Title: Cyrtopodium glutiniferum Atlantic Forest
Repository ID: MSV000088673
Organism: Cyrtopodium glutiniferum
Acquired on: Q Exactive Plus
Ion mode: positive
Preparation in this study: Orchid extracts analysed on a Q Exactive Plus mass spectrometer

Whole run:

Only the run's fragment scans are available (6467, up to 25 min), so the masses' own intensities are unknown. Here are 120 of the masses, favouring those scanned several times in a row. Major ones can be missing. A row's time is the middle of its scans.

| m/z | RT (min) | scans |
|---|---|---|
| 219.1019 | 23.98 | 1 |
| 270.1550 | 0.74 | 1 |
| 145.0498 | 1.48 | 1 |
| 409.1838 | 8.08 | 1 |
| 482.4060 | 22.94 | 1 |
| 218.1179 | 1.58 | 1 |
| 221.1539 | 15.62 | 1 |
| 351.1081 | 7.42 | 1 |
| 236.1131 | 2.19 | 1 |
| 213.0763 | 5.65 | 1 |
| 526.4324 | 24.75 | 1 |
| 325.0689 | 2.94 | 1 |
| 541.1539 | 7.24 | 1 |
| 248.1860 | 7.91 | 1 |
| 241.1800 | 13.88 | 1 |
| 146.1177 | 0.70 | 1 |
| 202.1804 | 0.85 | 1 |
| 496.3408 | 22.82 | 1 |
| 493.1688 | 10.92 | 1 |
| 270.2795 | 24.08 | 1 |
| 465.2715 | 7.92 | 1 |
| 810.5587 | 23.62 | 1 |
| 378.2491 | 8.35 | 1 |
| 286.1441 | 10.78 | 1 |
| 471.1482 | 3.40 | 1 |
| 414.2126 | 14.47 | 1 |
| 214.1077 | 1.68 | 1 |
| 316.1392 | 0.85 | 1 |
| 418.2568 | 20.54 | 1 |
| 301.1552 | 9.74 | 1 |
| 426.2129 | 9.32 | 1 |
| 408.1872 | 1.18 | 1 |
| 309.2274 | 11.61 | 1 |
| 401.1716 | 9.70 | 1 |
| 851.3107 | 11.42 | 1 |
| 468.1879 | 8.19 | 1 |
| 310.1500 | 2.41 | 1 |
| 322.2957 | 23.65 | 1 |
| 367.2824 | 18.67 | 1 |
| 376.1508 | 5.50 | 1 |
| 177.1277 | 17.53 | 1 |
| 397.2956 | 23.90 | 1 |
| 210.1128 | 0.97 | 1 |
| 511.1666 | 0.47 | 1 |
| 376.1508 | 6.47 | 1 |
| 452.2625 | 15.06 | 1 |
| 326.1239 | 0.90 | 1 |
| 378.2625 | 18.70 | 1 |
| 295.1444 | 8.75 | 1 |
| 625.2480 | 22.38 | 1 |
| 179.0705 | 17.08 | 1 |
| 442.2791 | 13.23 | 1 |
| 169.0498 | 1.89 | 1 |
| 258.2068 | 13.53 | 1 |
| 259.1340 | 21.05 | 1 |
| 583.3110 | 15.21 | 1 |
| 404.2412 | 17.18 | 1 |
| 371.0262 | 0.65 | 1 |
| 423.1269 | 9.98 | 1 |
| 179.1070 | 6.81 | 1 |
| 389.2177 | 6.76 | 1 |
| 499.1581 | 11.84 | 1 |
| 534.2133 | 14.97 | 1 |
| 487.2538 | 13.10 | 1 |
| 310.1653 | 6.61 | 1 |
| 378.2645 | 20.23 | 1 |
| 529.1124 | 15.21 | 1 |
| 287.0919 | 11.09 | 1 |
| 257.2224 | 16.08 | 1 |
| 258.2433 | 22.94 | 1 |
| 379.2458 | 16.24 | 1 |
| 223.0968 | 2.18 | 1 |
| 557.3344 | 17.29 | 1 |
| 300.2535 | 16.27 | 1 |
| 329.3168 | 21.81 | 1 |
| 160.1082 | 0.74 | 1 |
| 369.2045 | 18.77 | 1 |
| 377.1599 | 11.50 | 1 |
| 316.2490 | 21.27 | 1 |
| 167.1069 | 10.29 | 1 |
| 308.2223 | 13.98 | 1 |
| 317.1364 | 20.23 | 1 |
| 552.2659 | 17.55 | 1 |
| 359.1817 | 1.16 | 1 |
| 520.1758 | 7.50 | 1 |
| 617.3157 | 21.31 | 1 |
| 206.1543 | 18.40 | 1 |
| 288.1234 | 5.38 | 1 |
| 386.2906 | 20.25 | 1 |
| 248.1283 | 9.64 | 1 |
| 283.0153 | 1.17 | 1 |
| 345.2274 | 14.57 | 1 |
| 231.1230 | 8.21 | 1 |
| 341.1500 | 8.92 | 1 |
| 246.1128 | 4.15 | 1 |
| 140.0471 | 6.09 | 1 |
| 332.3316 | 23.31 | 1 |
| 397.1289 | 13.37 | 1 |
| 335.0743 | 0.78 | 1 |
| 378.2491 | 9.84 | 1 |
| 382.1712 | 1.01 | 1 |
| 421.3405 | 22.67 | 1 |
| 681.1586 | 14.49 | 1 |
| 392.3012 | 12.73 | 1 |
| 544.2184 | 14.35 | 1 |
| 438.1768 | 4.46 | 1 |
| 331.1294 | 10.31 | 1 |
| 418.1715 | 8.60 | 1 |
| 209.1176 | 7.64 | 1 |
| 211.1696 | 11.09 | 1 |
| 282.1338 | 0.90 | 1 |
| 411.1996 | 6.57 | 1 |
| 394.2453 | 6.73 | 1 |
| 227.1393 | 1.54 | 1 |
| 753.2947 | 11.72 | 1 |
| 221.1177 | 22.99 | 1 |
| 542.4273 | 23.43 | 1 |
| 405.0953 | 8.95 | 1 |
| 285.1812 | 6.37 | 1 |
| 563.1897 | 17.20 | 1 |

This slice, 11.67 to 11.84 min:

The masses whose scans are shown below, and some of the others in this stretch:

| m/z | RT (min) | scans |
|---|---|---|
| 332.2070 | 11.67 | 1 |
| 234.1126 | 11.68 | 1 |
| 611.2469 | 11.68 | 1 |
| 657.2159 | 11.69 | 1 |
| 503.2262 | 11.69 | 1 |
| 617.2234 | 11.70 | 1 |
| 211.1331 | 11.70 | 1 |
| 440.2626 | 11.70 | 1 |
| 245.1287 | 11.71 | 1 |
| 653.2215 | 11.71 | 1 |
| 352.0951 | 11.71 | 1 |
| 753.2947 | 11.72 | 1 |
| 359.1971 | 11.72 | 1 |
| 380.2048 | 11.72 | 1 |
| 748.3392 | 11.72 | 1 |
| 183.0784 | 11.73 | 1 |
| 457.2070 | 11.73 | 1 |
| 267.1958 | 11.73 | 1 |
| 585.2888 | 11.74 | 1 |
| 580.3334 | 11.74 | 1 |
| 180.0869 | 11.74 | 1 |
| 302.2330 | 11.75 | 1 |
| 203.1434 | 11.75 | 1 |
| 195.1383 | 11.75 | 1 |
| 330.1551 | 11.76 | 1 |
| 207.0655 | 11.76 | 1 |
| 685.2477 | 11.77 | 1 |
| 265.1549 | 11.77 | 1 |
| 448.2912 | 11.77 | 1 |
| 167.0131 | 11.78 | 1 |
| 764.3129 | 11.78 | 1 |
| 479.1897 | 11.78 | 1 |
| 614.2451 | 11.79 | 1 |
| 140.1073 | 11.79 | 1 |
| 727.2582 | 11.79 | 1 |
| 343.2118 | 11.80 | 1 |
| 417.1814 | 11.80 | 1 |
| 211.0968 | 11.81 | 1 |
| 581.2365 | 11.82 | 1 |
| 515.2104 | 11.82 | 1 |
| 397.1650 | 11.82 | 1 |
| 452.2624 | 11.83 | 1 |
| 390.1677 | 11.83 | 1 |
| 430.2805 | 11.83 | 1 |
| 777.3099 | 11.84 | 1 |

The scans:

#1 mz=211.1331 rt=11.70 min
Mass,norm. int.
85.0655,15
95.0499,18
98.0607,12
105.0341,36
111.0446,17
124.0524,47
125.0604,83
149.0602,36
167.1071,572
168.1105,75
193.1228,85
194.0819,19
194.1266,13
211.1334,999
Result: Ion formula C12H19O3+; adduct and structure open.
Peaks:
  211.1334 = C12H19O3+ precursor
  193.1228 = C12H17O2+ (loss of H2O)
  167.1071 = C10H15O2+ (loss of C2H4O)
  149.0602 = C9H9O2+
  125.0604 = C7H9O2+ (loss of C5H10O)
  105.0341 = C7H5O+

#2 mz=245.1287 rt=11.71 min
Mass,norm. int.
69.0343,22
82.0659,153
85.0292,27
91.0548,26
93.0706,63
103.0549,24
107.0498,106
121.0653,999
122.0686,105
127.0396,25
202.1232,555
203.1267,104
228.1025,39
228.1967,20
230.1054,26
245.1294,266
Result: Ion formula C14H17N2O2+; adduct and structure open.
Peaks:
  245.1294 = C14H17N2O2+ precursor
  202.1232 = C13H16NO+ (loss of HNCO)
  121.0653 = C8H9O+ (loss of C6H8N2O)
  107.0498 = C7H7O+ (loss of C7H10N2O)
  93.0706 = C7H9+ (loss of C7H8N2O2)
  82.0659 = C5H8N+ (loss of C9H9NO2)

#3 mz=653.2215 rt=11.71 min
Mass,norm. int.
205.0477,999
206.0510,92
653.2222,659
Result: Likely formula C32H38O13 ([M+Na]+, ion C32H38NaO13+).
Peaks:
  653.2222 = C32H38NaO13+ precursor
  205.0477 = C9H10NaO4+

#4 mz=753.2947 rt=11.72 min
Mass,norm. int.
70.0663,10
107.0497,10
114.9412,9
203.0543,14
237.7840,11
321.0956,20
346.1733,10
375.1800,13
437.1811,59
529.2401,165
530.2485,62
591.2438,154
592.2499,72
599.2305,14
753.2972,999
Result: Likely formula C34H50O17 ([M+Na]+, ion C34H50NaO17+).

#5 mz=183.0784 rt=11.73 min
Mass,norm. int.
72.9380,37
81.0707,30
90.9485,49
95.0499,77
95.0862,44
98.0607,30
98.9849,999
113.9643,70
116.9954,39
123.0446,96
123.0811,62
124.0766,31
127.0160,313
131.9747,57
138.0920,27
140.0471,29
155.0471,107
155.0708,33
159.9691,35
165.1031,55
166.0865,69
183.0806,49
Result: [M+H]+ of C6H15O4P; best candidate, uncertain: Triethyl phosphate, CCOP(=O)(OCC)OCC. This spectrum alone may not be enough to confirm it.
Peaks:
  183.0806 = C6H16O4P+ precursor
  155.0471 = C4H12O4P+ (loss of C2H4)
  127.0160 = C2H8O4P+ (loss of C4H8)
  98.9849 = H4O4P+ (loss of C6H12)
  95.0499 = C6H7O+
Candidates for C6H15O4P [M+H]+, with the chance of each:
  Triethyl phosphate, CCOP(=O)(OCC)OCC 68%
  not listed 32%

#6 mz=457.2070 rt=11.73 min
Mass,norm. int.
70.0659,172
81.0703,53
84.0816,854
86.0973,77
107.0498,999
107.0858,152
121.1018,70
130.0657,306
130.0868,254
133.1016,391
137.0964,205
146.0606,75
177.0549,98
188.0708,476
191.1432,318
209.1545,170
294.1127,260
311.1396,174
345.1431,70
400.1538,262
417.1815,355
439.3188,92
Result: Mass differences fit C12H20O10 to 133.1016. Fragments with one fitting formula: 137.0964 C9H13O+, 133.1016 C10H13+, 130.0868 C6H12NO2+, 130.0657 C9H8N+, 121.1018 C9H13+, 107.0858 C8H11+, 107.0498 C7H7O+, 86.0973 C5H12N+, 84.0816 C5H10N+, 81.0703 C6H9+, 70.0659 C4H8N+.

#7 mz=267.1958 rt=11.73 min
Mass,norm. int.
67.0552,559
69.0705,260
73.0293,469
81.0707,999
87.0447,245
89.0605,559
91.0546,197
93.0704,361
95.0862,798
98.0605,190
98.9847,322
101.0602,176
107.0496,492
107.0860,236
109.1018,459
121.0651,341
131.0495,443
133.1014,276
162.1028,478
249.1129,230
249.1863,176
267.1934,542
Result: Mass differences fit H2O to 249.1863. Fragments with one fitting formula: 133.1014 C10H13+, 121.0651 C8H9O+, 109.1018 C8H13+, 107.0860 C8H11+, 107.0496 C7H7O+, 101.0602 C5H9O2+, 95.0862 C7H11+, 93.0704 C7H9+, 91.0546 C7H7+, 89.0605 C4H9O2+, 87.0447 C4H7O2+, 81.0707 C6H9+, 69.0705 C5H9+.

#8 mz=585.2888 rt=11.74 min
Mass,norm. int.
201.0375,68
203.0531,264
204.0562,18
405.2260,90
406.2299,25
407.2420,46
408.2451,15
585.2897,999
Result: Likely formula C27H46O12 ([M+Na]+, ion C27H46NaO12+).
Peaks:
  585.2897 = C27H46NaO12+ precursor
  407.2420 = C21H36NaO6+ (loss of C6H10O6)
  405.2260 = C21H34NaO6+ (loss of C6H12O6)
  203.0531 = C6H12NaO6+
  201.0375 = C6H10NaO6+

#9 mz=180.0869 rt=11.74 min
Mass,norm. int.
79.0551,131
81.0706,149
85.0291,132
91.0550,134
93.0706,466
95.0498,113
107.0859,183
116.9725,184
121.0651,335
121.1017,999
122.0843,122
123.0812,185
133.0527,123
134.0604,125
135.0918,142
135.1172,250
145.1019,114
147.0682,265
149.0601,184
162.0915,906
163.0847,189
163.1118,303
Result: Ion formula C6H14NO5+; adduct and structure open. Another ion of the same compound would help confirm this. Much of the strong signal is not assigned to this ion.

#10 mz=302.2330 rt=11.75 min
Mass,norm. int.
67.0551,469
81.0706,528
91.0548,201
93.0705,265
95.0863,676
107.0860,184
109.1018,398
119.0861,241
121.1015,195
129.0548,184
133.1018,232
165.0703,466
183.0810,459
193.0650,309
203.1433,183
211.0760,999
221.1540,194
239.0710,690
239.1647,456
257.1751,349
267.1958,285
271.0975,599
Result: Ion formula probably C16H32NO4+.
Peaks:
  267.1958 = C16H27O3+ (loss of H2O + NH3)
  257.1751 = C14H25O4+ (loss of C2H7N)
  239.1647 = C14H23O3+
  221.1540 = C14H21O2+
  203.1433 = C14H19O+
  133.1018 = C10H13+
  129.0548 = C6H9O3+ (loss of C10H23NO)
  121.1015 = C9H13+
  119.0861 = C9H11+
  109.1018 = C8H13+ (loss of C8H19NO4)
  107.0860 = C8H11+
  95.0863 = C7H11+
  93.0705 = C7H9+
  91.0548 = C7H7+
  81.0706 = C6H9+
  67.0551 = C5H7+

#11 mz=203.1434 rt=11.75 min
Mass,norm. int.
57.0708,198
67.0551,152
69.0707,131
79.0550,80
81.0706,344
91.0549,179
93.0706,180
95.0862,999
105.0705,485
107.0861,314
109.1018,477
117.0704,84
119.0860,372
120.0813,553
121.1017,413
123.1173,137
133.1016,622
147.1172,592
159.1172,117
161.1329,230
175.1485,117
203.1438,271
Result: Precursor ion composition C14H19O+; no structure assigned.
Peaks:
  203.1438 = C14H19O+ precursor
  175.1485 = C13H19+ (loss of CO)
  161.1329 = C12H17+ (loss of C2H2O)
  159.1172 = C12H15+ (loss of C2H4O)
  147.1172 = C11H15+ (loss of C3H4O)
  133.1016 = C10H13+ (loss of C4H6O)
  123.1173 = C9H15+ (loss of C5H4O)
  121.1017 = C9H13+ (loss of C5H6O)
  119.0860 = C9H11+ (loss of C5H8O)
  117.0704 = C9H9+ (loss of C5H10O)
  109.1018 = C8H13+ (loss of C6H6O)
  107.0861 = C8H11+ (loss of C6H8O)
  105.0705 = C8H9+ (loss of C6H10O)
  95.0862 = C7H11+ (loss of C7H8O)
  93.0706 = C7H9+ (loss of C7H10O)
  91.0549 = C7H7+ (loss of C7H12O)
  81.0706 = C6H9+ (loss of C8H10O)
  79.0550 = C6H7+ (loss of C8H12O)
  69.0707 = C5H9+ (loss of C9H10O)
  67.0551 = C5H7+ (loss of C9H12O)
  57.0708 = C4H9+ (loss of C10H10O)

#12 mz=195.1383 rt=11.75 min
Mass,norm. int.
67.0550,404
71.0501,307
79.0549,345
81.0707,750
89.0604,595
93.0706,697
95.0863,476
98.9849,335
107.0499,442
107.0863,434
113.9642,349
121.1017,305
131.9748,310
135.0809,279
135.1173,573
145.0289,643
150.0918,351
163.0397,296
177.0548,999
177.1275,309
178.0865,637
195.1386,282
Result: Ion formula C12H19O2+; adduct and structure open.
Peaks:
  195.1386 = C12H19O2+ precursor
  177.1275 = C12H17O+ (loss of H2O)
  135.1173 = C10H15+ (loss of C2H4O2)
  135.0809 = C9H11O+ (loss of C3H8O)
  121.1017 = C9H13+ (loss of C3H6O2)
  107.0863 = C8H11+ (loss of C4H8O2)
  107.0499 = C7H7O+ (loss of C5H12O)
  95.0863 = C7H11+ (loss of C5H8O2)
  93.0706 = C7H9+ (loss of C5H10O2)
  81.0707 = C6H9+ (loss of C6H10O2)
  79.0549 = C6H7+ (loss of C6H12O2)
  71.0501 = C4H7O+ (loss of C8H12O)
  67.0550 = C5H7+ (loss of C7H12O2)

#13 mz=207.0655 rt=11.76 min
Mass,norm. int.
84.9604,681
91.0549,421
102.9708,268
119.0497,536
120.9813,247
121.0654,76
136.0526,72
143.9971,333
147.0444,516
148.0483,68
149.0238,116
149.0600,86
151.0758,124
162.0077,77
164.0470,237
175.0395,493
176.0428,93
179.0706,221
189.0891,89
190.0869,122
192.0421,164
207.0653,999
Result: Ion formula C11H11O4+; adduct and structure open.
Peaks:
  207.0653 = C11H11O4+ precursor
  192.0421 = C10H8O4+•
  179.0706 = C10H11O3+ (loss of CO)
  175.0395 = C10H7O3+ (loss of CH4O)
  164.0470 = C9H8O3+•
  151.0758 = C9H11O2+ (loss of C2O2)
  149.0600 = C9H9O2+ (loss of C2H2O2)
  149.0238 = C8H5O3+ (loss of C3H6O)
  147.0444 = C9H7O2+ (loss of C2H4O2)
  136.0526 = C8H8O2+•
  121.0654 = C8H9O+ (loss of C3H2O3)
  119.0497 = C8H7O+ (loss of C3H4O3)
  91.0549 = C7H7+ (loss of C4H4O4)

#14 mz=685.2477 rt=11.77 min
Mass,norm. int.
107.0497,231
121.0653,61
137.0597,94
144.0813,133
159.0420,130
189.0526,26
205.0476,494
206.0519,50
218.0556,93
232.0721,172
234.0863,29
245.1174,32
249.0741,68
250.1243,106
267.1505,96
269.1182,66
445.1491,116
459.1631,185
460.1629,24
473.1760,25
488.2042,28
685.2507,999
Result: Likely formula C33H42O14 ([M+Na]+, ion C33H42NaO14+).
Peaks:
  685.2507 = C33H42NaO14+ precursor
  445.1491 = C21H26NaO9+
  269.1182 = C17H17O3+
  249.0741 = C11H14NaO5+
  232.0721 = C11H13NaO4+•
  218.0556 = C10H11NaO4+•
  205.0476 = C9H10NaO4+
  189.0526 = C9H10NaO3+
  159.0420 = C8H8NaO2+
  137.0597 = C8H9O2+
  121.0653 = C8H9O+
  107.0497 = C7H7O+

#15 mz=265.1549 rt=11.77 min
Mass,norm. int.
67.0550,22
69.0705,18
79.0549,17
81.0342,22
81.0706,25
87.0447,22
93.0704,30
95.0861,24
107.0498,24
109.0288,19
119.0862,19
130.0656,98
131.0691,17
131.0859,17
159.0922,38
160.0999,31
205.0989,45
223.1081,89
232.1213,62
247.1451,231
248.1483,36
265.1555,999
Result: Ion formula C14H21N2O3+; adduct and structure open.
Peaks:
  265.1555 = C14H21N2O3+ precursor
  247.1451 = C14H19N2O2+ (loss of H2O)
  232.1213 = C13H16N2O2+•
  223.1081 = C11H15N2O3+ (loss of C3H6)
  205.0989 = C11H13N2O2+ (loss of C3H8O)
  160.0999 = C10H12N2+•
  159.0922 = C10H11N2+ (loss of C4H10O3)
  131.0859 = C10H11+ (loss of C4H10N2O3)
  130.0656 = C9H8N+ (loss of C5H13NO3)
  119.0862 = C9H11+ (loss of C5H10N2O3)
  109.0288 = C6H5O2+ (loss of C8H16N2O)
  107.0498 = C7H7O+ (loss of C7H14N2O2)
  95.0861 = C7H11+ (loss of C7H10N2O3)
  93.0704 = C7H9+ (loss of C7H12N2O3)
  87.0447 = C4H7O2+ (loss of C10H14N2O)
  81.0706 = C6H9+ (loss of C8H12N2O3)
  81.0342 = C5H5O+ (loss of C9H16N2O2)
  79.0549 = C6H7+ (loss of C8H14N2O3)
  69.0705 = C5H9+ (loss of C9H12N2O3)
  67.0550 = C5H7+ (loss of C9H14N2O3)

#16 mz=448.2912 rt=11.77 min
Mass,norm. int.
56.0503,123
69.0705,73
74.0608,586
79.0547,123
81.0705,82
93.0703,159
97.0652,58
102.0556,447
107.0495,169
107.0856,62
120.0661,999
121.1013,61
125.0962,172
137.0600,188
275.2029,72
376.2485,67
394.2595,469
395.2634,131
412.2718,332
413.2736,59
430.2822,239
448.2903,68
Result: Likely formula C22H41NO8 ([M+H]+, ion C22H42NO8+).
Peaks:
  448.2903 = C22H42NO8+ precursor
  430.2822 = C22H40NO7+ (loss of H2O)
  412.2718 = C22H38NO6+ (loss of 2 H2O)
  137.0600 = C8H9O2+
  125.0962 = C8H13O+
  121.1013 = C9H13+
  120.0661 = C4H10NO3+
  107.0856 = C8H11+
  107.0495 = C7H7O+
  102.0556 = C4H8NO2+
  97.0652 = C6H9O+
  93.0703 = C7H9+
  81.0705 = C6H9+
  79.0547 = C6H7+
  74.0608 = C3H8NO+
  69.0705 = C5H9+
  56.0503 = C3H6N+

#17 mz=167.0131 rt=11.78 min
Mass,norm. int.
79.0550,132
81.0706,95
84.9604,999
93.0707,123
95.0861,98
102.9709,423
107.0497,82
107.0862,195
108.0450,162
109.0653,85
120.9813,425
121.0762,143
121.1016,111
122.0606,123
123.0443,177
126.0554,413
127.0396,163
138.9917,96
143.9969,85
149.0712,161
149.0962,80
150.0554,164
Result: No annotation.

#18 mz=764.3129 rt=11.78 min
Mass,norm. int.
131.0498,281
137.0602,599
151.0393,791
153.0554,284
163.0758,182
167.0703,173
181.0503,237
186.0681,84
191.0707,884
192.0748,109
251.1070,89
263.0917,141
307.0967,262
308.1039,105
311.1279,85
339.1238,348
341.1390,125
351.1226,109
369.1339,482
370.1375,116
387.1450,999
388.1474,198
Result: Tentatively COc1cc(C2OC(c3cc(OC)c(OC(CO)C(O)c4ccc(OC5OC(CO)C(O)C(O)C5O)c(OC)c4)c(OC)c3)C3COCC23)ccc1O or a related isomer (C37H46O16, [M+NH4]+).
Peaks:
  387.1450 = C21H23O7+
  339.1238 = C20H19O5+
  263.0917 = C14H15O5+
  251.1070 = C17H15O2+
  191.0707 = C11H11O3+
  181.0503 = C9H9O4+
  167.0703 = C9H11O3+
  163.0758 = C10H11O2+
  153.0554 = C8H9O3+
  151.0393 = C8H7O3+
  137.0602 = C8H9O2+
  131.0498 = C9H7O+

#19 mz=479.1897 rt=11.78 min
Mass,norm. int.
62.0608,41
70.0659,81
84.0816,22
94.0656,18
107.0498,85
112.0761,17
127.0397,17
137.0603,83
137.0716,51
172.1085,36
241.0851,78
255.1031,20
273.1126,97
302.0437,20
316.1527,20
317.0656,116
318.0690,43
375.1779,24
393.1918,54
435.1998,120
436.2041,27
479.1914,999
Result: Fragments with one fitting formula: 172.1085 C7H14N3O2+, 137.0716 C7H9N2O+, 137.0603 C8H9O2+, 127.0397 C6H7O3+, 112.0761 C6H10NO+, 107.0498 C7H7O+, 94.0656 C6H8N+, 84.0816 C5H10N+, 62.0608 C2H8NO+.

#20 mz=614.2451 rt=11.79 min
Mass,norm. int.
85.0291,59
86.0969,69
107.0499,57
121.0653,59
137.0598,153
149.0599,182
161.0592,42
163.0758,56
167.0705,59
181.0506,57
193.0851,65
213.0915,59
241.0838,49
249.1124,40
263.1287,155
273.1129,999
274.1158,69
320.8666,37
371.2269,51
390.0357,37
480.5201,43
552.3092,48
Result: Likely formula C28H36O14 ([M+NH4]+, ion C28H40NO14+).
Peaks:
  273.1129 = C16H17O4+
  263.1287 = C15H19O4+
  249.1124 = C14H17O4+
  213.0915 = C14H13O2+
  181.0506 = C9H9O4+
  167.0705 = C9H11O3+
  163.0758 = C10H11O2+
  149.0599 = C9H9O2+
  137.0598 = C8H9O2+
  121.0653 = C8H9O+
  107.0499 = C7H7O+
  85.0291 = C4H5O2+

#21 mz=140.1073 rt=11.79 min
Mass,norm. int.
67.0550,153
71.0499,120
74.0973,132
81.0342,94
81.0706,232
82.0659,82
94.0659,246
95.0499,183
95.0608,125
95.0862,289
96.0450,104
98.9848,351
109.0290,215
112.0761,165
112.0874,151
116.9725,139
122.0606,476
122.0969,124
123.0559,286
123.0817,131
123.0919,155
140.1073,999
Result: Ion formula C8H14NO+; adduct and structure open.
Peaks:
  140.1073 = C8H14NO+ precursor
  123.0817 = C8H11O+ (loss of NH3)
  122.0969 = C8H12N+ (loss of H2O)
  112.0761 = C6H10NO+ (loss of C2H4)
  96.0450 = C5H6NO+ (loss of C3H8)
  95.0862 = C7H11+ (loss of CH3NO)
  95.0499 = C6H7O+ (loss of C2H7N)
  94.0659 = C6H8N+ (loss of C2H6O)
  82.0659 = C5H8N+ (loss of C3H6O)
  81.0706 = C6H9+ (loss of C2H5NO)
  81.0342 = C5H5O+ (loss of C3H9N)
  74.0973 = C4H12N+ (loss of C4H2O)
  71.0499 = C4H7O+ (loss of C4H7N)
  67.0550 = C5H7+ (loss of C3H7NO)

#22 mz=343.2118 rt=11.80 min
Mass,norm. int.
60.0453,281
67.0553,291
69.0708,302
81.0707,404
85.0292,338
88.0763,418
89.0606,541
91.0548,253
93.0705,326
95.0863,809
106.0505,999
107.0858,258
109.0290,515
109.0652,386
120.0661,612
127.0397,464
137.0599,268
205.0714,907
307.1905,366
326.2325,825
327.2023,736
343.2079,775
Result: Mass differences fit 2 H2O to 307.1905. Fragments with one fitting formula: 127.0397 C6H7O3+, 120.0661 C4H10NO3+, 109.0652 C7H9O+, 109.0290 C6H5O2+, 107.0858 C8H11+, 106.0505 C3H8NO3+, 95.0863 C7H11+, 93.0705 C7H9+, 91.0548 C7H7+, 89.0606 C4H9O2+, 88.0763 C4H10NO+, 85.0292 C4H5O2+, 81.0707 C6H9+.

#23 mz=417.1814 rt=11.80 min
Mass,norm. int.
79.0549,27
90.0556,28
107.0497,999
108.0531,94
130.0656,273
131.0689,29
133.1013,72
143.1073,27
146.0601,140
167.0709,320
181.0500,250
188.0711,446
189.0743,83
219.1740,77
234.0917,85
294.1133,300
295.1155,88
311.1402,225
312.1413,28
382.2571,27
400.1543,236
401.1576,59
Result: Likely formula C25H24N2O4 ([M+H]+, ion C25H25N2O4+). This scan alone may not settle the call.
Peaks:
  311.1402 = C18H19N2O3+ (loss of C7H6O)
  294.1133 = C18H16NO3+ (loss of C7H9NO)
  234.0917 = C16H12NO+ (loss of C9H13NO3)
  188.0711 = C11H10NO2+
  181.0500 = C9H9O4+
  167.0709 = C9H11O3+
  146.0601 = C9H8NO+
  133.1013 = C10H13+
  130.0656 = C9H8N+
  107.0497 = C7H7O+

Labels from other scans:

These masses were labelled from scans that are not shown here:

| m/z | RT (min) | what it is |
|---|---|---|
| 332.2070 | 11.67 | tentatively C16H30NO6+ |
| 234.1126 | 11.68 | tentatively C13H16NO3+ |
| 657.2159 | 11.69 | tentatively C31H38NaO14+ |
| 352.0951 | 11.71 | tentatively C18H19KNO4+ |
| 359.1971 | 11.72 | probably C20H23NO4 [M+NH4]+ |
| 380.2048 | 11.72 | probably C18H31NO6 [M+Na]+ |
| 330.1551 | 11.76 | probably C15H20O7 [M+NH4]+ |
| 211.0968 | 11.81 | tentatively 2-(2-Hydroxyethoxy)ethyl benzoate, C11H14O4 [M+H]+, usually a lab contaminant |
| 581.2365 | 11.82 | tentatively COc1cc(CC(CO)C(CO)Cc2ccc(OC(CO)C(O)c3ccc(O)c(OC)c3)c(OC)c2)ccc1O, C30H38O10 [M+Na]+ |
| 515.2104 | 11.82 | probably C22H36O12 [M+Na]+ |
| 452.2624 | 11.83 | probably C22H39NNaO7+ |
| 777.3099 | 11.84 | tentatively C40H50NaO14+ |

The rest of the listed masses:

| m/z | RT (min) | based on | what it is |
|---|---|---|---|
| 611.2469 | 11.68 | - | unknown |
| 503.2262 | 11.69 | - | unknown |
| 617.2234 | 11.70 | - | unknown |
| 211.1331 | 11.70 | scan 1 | C12H19O3+ |
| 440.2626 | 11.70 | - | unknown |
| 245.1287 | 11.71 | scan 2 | C14H17N2O2+ |
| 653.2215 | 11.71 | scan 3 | probably C32H38O13 [M+Na]+ |
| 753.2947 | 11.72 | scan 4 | probably C34H50O17 [M+Na]+ |
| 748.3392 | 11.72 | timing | probably [M+NH4]+ of the molecule that gives 753.2947 (C34H50O17) |
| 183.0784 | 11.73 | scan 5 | tentatively Triethyl phosphate, C6H15O4P [M+H]+, usually a lab contaminant |
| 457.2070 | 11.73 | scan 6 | unknown |
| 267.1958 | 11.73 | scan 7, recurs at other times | unknown (perhaps background, or a peak's tail) |
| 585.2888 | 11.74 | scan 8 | probably C27H46O12 [M+Na]+ |
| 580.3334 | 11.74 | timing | probably [M+NH4]+ of the molecule that gives 585.2888 (C27H46O12) |
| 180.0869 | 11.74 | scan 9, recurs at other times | probably C6H14NO5+ (the spectrum may be mixed) (perhaps background, or a peak's tail) |
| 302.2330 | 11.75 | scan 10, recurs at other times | tentatively C16H32NO4+ (perhaps background, or a peak's tail) |
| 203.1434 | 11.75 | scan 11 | C14H19O+ |
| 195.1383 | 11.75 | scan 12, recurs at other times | C12H19O2+ (perhaps background, or a peak's tail) |
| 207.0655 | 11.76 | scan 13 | C11H11O4+ |
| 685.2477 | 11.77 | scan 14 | probably C33H42O14 [M+Na]+ |
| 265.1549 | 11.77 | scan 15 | C14H21N2O3+ |
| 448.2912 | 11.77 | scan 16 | probably C22H41NO8 [M+H]+ |
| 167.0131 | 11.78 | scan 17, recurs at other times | unknown (perhaps background, or a peak's tail) |
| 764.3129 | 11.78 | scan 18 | tentatively COc1cc(C2OC(c3cc(OC)c(OC(CO)C(O)c4ccc(OC5OC(CO)C(O)C(O)C5O)c(OC)c4)c(OC)c3)C3COCC23)ccc1O or an isomer, C37H46O16 [M+NH4]+ |
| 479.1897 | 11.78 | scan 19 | unknown |
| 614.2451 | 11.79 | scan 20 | probably C28H36O14 [M+NH4]+ |
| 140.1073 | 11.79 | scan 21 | C8H14NO+ |
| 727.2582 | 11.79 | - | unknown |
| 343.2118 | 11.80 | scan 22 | unknown |
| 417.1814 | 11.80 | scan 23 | probably C25H24N2O4 [M+H]+ |
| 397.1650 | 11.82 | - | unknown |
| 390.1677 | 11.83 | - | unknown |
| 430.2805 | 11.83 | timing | probably [M+H-H2O]+ of the molecule that gives 448.2912 (C22H41NO8) |

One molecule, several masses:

- At 11.72 min, 2 masses probably come from one molecule, C34H50O17: 753.2947 [M+Na]+ and 748.3392 [M+NH4]+.
- At 11.74 min, 2 masses probably come from one molecule, C27H46O12: 585.2888 [M+Na]+ and 580.3334 [M+NH4]+.
- At 11.77 min, 2 masses probably come from one molecule, C22H41NO8: 448.2912 [M+H]+ and 430.2805 [M+H-H2O]+.